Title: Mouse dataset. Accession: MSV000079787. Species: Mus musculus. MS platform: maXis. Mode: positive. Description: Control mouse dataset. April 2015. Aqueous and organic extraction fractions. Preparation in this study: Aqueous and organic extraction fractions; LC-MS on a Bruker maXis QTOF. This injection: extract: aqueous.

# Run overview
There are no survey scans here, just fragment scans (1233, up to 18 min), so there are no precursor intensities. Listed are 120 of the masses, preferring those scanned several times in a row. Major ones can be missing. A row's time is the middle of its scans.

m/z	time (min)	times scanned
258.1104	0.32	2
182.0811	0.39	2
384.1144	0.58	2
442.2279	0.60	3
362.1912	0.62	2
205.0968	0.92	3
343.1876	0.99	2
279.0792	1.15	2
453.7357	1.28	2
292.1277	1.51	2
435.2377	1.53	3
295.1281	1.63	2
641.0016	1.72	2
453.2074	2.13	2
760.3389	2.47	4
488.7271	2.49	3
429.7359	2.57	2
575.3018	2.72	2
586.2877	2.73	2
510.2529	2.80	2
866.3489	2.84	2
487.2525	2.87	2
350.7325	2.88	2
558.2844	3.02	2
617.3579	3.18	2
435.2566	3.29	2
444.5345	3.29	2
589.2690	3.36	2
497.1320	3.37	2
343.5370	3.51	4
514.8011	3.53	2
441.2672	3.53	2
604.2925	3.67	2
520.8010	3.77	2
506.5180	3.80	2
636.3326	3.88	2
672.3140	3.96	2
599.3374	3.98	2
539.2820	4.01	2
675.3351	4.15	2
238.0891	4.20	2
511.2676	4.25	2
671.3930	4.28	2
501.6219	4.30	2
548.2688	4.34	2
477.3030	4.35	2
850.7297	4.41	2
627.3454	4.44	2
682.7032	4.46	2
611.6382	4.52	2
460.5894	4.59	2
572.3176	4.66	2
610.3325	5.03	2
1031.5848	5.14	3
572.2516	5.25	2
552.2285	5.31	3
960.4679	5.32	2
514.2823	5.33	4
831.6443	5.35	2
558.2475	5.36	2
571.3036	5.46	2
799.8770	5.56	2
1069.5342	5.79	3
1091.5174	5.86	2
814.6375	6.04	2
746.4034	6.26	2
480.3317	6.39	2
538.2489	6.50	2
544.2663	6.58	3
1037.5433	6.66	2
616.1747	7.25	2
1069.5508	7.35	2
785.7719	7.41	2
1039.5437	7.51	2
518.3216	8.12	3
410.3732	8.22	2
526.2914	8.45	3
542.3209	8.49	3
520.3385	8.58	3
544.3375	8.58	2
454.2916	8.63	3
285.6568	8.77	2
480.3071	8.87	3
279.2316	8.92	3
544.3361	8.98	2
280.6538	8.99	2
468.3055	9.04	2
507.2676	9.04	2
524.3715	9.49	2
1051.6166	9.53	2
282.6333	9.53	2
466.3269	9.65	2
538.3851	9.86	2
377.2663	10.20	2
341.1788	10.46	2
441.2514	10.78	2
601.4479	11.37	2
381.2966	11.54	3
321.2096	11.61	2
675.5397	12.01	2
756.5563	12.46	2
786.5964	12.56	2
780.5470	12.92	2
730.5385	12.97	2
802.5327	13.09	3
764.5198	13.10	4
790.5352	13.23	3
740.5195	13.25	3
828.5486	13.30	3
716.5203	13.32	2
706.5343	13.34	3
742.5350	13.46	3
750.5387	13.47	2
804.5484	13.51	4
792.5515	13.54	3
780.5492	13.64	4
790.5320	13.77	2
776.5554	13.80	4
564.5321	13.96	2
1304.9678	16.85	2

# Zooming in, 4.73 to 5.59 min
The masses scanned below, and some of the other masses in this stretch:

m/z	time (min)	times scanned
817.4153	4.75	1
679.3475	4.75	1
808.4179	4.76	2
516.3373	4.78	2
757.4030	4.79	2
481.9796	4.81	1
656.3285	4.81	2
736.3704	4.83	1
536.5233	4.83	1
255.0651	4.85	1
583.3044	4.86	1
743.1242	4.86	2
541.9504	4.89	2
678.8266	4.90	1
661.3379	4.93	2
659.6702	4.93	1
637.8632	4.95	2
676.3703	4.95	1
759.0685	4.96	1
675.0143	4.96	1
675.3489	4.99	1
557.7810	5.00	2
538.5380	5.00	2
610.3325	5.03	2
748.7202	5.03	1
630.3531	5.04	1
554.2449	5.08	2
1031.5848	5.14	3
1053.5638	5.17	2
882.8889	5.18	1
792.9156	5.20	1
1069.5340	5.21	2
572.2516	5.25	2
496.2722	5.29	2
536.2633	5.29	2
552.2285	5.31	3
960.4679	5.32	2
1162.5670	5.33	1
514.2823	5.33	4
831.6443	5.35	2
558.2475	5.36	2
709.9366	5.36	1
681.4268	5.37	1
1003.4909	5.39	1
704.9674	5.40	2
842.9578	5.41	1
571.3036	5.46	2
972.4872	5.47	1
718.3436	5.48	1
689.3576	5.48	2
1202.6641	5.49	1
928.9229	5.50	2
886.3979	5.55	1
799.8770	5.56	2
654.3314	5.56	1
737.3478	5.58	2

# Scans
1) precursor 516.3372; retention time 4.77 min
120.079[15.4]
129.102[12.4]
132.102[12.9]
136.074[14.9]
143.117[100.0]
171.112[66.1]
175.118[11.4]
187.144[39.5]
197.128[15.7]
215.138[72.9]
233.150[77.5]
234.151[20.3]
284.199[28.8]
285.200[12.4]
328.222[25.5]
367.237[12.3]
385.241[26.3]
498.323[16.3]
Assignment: Fragments: 284.199 C14H26N3O3+, 233.150 C10H21N2O4+, 215.138 C10H19N2O3+, 187.144 C9H19N2O2+, 171.112 C8H15N2O2+, 143.117 C7H15N2O+. Ion C24H46N5O7+, likely [M+H]+ of C24H45N5O7; structure open.

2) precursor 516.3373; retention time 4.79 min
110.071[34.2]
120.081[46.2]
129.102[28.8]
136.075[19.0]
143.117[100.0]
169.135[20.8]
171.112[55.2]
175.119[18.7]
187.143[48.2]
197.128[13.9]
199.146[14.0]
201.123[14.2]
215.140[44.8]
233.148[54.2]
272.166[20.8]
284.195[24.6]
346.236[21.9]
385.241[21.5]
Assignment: Ion C24H46N5O7+, likely [M+H]+ of C24H45N5O7; structure open. Likely class: Carboxylic acids and derivatives. This scan alone may not settle the call.

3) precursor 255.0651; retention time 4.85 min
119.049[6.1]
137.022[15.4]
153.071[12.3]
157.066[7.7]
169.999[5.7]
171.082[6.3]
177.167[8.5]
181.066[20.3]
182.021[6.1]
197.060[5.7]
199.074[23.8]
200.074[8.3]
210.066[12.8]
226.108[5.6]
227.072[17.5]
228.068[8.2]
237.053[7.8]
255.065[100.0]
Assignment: Assigned ions: 237.053 C15H9O3+, 227.072 C14H11O3+, 199.074 C13H11O2+, 181.066 C13H9O+, 137.022 C7H5O3+, 119.049 C8H7O+. The ion is C15H11O4+.

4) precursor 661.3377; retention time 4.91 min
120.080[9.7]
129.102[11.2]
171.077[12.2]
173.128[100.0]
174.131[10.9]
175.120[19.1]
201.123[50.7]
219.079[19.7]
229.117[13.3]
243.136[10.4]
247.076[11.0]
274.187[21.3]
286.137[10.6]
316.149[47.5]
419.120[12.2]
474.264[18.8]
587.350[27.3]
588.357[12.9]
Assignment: Peaks explained: 316.149 C13H22N3O6+, 274.187 C11H24N5O3+, 219.079 C16H11O+, 201.123 C9H17N2O3+, 173.128 C8H17N2O2+, 171.077 C7H11N2O3+. Ion formula probably C28H49N6O12+.

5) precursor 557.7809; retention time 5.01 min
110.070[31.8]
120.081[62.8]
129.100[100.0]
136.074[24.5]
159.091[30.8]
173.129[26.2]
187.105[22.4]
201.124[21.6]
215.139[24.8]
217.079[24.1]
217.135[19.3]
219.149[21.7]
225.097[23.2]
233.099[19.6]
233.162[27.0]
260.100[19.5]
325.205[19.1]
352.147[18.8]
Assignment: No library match. No confident formula.

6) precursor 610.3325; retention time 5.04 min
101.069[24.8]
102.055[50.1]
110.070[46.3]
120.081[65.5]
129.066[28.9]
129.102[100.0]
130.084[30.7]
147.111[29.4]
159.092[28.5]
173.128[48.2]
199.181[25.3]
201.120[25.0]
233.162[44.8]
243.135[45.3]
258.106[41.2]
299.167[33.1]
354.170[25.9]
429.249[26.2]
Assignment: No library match. No confident formula. By mass alone: 147.111 C6H15N2O2+, 102.055 C4H8NO2+, 101.069 C4H9N2O+.

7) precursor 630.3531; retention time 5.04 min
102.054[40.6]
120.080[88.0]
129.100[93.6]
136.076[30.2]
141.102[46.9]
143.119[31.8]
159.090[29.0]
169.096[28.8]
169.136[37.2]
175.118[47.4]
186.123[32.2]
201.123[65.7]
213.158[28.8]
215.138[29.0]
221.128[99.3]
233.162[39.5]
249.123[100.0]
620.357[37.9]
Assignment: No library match. No confident formula. By mass alone: 143.119 C7H15N2O+, 102.054 C4H8NO2+.

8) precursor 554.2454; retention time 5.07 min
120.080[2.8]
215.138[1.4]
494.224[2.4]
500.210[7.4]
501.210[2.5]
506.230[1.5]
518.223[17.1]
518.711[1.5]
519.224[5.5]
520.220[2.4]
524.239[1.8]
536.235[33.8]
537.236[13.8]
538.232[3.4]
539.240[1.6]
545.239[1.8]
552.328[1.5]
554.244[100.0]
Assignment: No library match. No confident formula. Losses from the precursor: H2O to 536.235, 2 H2O to 518.223, 3 H2O to 500.210.

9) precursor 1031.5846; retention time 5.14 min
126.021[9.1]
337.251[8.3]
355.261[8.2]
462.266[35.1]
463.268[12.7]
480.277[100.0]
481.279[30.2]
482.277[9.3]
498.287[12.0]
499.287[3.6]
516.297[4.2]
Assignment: The ion is C52H91N2O14S2+. Likely class: Steroids and steroid derivatives.

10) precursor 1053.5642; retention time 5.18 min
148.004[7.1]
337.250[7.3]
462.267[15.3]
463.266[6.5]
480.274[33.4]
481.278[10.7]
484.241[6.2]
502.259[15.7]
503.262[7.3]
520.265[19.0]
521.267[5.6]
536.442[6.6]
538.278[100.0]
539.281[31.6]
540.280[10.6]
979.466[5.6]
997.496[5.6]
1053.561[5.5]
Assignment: The ion is C52H90N2NaO14S2+. Some main peaks are unassigned, so the spectrum may be mixed.

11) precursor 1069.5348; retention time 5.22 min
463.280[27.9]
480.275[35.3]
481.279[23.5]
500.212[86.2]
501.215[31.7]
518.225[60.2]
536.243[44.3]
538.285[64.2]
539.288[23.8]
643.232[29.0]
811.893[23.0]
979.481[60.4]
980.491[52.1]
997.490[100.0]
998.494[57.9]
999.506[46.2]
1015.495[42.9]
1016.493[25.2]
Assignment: Ion formula probably C52H90KN2O14S2+. This ion alone may not settle the call.

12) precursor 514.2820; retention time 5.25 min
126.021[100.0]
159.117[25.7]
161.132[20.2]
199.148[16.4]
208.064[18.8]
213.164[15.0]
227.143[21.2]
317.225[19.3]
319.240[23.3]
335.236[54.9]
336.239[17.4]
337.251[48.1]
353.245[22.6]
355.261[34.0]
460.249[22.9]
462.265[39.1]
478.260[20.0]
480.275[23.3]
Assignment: Fragments: 159.117 C12H15+, 126.021 C2H8NO3S+. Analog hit: taurohyocholic acid | CC(CCC(=O)NCCS(=O)(=O)O)C1CCC2C3C(O)C(O)C4CC(O)CCC4(C)C3CCC12C | [M+H-H2O]+ | delta +15.9949 | +O. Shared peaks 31, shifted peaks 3. Ion formula C26H44NO7S+. Reads as an extra oxygen (hydroxylated or oxidized form). The link is tentative.

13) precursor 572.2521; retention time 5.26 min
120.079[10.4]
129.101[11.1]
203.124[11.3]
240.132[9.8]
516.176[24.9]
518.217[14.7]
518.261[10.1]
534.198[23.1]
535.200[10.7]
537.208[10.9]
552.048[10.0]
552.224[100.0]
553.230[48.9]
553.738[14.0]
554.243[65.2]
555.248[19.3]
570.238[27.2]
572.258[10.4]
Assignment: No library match. Candidate ion formulas, none certain: C36H34N3O4+, score 0.09. Losses from the precursor: H2O to 554.243, 3 H2O to 518.217.

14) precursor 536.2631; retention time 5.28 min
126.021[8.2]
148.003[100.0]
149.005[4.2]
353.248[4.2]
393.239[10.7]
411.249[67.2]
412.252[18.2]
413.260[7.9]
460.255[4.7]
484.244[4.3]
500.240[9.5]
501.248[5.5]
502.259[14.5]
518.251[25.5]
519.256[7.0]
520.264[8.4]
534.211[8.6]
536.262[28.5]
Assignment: Fragments: 518.251 C26H41NNaO6S+, 126.021 C2H8NO3S+. The ion is C26H43NNaO7S+. Likely class: Steroids and steroid derivatives.

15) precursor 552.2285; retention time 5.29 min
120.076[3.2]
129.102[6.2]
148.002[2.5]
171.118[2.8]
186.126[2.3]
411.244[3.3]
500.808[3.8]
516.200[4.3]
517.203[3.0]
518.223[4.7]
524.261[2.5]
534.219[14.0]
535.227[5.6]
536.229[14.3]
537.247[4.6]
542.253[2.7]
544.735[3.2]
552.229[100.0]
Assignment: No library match. Candidate ion formulas, none certain: C30H32F2N3O5+, score 0.25. Losses from the precursor: H2O to 534.219.

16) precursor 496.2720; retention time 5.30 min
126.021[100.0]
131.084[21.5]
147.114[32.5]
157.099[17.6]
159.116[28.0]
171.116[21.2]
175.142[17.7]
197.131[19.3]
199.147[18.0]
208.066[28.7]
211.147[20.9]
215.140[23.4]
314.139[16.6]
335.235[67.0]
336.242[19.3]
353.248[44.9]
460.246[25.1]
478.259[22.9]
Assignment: Fragment formulas: 335.235 C24H31O+, 159.116 C12H15+, 126.021 C2H8NO3S+. The ion is C26H42NO6S+. Likely class: Steroids and steroid derivatives.

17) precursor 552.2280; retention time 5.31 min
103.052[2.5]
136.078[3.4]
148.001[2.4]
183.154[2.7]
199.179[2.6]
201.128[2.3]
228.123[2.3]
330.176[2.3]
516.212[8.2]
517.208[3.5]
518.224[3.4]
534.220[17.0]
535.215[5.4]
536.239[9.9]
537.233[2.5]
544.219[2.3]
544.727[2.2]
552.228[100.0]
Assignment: Fragments: 534.220 C28H27F3N7O+, 517.208 C28H27F2N6O2+, 516.212 C28H25F3N7+. Formula only (level 4): ion C28H29F3N7O2+; adduct uncertain.

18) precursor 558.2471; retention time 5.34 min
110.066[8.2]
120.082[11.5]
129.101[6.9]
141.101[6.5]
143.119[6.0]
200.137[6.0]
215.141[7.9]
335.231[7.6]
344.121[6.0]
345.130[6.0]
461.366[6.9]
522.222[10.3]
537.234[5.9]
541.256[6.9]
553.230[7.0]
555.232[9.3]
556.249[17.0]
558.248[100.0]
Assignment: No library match. No confident formula. Losses from the precursor: 2 H2O to 522.222. By mass alone: 143.119 C7H15N2O+.

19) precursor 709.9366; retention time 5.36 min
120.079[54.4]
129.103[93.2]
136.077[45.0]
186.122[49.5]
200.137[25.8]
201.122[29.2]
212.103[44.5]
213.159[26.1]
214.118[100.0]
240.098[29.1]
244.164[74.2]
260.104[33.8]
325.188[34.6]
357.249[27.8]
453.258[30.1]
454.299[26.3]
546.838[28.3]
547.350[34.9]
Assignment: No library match. No confident formula.

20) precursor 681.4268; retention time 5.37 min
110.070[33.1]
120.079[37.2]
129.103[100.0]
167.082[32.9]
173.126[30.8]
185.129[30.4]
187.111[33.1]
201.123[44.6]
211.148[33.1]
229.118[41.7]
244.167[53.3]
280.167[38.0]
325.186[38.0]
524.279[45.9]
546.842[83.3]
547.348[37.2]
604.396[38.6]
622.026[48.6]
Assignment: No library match. No confident formula.

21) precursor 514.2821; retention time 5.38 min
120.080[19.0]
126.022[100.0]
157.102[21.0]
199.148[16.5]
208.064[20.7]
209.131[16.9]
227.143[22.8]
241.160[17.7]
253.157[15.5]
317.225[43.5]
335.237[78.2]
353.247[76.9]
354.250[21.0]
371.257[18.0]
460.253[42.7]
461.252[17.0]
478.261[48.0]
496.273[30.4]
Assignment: Peaks explained: 478.261 C26H40NO5S+, 126.022 C2H8NO3S+. [M+H]+ of C26H43NO7S; best candidate, uncertain: 7-oxo-taurodeoxycholate, CC(CCC(=O)NCCS(=O)(=O)O)C1CCC2C3C(=O)CC4CC(O)CCC4(C)C3CC(O)C12C. Likely class: Steroids and steroid derivatives.
Structure candidates for C26H43NO7S [M+H]+, most likely first: 7-oxo-taurodeoxycholate, CC(CCC(=O)NCCS(=O)(=O)O)C1CCC2C3C(=O)CC4CC(O)CCC4(C)C3CC(O)C12C 0.68; other 0.32

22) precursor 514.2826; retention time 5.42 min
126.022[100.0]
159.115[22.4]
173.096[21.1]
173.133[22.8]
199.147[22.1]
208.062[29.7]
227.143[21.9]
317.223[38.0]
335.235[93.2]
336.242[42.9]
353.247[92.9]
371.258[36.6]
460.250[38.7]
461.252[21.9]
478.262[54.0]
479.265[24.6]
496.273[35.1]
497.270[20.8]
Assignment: Fragment formulas: 335.235 C24H31O+, 126.022 C2H8NO3S+. [M+H]+ of C26H43NO7S; best candidate, uncertain: 7-oxo-taurodeoxycholate, CC(CCC(=O)NCCS(=O)(=O)O)C1CCC2C3C(=O)CC4CC(O)CCC4(C)C3CC(O)C12C. Likely class: Steroids and steroid derivatives.
Structure candidates for C26H43NO7S [M+H]+, most likely first: 7-oxo-taurodeoxycholate, CC(CCC(=O)NCCS(=O)(=O)O)C1CCC2C3C(=O)CC4CC(O)CCC4(C)C3CC(O)C12C 0.66; other 0.34

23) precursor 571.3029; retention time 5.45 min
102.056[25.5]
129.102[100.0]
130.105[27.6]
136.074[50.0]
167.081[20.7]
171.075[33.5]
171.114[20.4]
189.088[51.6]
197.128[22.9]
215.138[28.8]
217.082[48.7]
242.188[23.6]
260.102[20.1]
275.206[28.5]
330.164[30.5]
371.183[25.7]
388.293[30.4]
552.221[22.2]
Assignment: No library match. No confident formula. By mass alone: 102.056 C4H8NO2+.

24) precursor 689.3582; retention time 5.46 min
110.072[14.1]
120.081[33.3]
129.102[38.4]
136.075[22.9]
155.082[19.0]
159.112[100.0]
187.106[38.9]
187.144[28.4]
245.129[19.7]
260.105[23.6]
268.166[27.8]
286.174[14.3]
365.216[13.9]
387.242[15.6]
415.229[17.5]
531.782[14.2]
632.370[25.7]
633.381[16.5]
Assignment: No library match. No confident formula.

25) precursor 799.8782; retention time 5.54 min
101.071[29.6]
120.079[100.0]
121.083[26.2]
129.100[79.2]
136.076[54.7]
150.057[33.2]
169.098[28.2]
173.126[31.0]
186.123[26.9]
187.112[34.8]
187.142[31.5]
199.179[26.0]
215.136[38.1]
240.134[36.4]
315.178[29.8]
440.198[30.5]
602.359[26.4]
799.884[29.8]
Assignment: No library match. No confident formula. By mass alone: 101.071 C4H9N2O+.

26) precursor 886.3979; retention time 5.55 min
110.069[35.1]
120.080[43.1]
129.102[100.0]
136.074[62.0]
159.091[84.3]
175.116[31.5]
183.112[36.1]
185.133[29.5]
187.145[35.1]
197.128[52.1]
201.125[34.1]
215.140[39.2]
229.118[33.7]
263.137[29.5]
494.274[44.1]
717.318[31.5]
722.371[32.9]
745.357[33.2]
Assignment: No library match. No confident formula.

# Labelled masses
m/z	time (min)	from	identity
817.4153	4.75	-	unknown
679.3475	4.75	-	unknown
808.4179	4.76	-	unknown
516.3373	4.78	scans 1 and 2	probably C24H45N5O7 [M+H]+
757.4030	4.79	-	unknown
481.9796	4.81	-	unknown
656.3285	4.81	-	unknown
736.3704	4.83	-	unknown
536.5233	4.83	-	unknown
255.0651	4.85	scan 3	probably C15H11O4+
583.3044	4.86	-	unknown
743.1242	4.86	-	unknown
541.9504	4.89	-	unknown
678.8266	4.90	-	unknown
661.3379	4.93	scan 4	tentatively C28H49N6O12+
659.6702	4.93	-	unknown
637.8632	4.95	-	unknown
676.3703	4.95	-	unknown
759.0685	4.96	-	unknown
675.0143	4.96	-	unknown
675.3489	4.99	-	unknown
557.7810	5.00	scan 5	unknown
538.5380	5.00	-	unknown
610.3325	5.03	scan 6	unknown
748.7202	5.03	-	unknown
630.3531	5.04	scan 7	unknown
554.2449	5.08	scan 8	unknown
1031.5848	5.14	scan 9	C52H91N2O14S2+
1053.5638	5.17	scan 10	probably C52H90N2NaO14S2+ (the spectrum may be mixed)
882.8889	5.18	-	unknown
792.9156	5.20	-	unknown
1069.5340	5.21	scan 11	tentatively C52H90KN2O14S2+
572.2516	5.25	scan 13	unknown
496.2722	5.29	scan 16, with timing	probably [M+H-H2O]+ of the molecule that gives 514.2823 (tentatively 7-oxo-taurodeoxycholate)
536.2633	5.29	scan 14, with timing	probably [M+Na]+ of the molecule that gives 514.2823 (tentatively 7-oxo-taurodeoxycholate)
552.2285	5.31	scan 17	C28H29F3N7O2+
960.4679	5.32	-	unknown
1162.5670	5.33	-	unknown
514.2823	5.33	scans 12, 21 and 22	tentatively 7-oxo-taurodeoxycholate, C26H43NO7S [M+H]+
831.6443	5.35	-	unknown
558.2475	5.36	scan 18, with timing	probably [M+2Na-H]+ of the molecule that gives 514.2823 (tentatively 7-oxo-taurodeoxycholate)
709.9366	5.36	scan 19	unknown
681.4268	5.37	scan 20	unknown
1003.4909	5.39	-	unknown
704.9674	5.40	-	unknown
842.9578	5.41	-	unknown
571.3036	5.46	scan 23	unknown
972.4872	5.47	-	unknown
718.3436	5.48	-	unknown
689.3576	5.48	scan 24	unknown
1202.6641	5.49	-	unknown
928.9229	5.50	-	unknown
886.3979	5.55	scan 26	unknown
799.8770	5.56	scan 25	unknown
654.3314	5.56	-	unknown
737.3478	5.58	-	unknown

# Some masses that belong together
- At 5.33 min, 4 masses probably come from one molecule, tentatively 7-oxo-taurodeoxycholate (C26H43NO7S): 514.2823 [M+H]+, 536.2633 [M+Na]+, 496.2722 [M+H-H2O]+ and 558.2475 [M+2Na-H]+.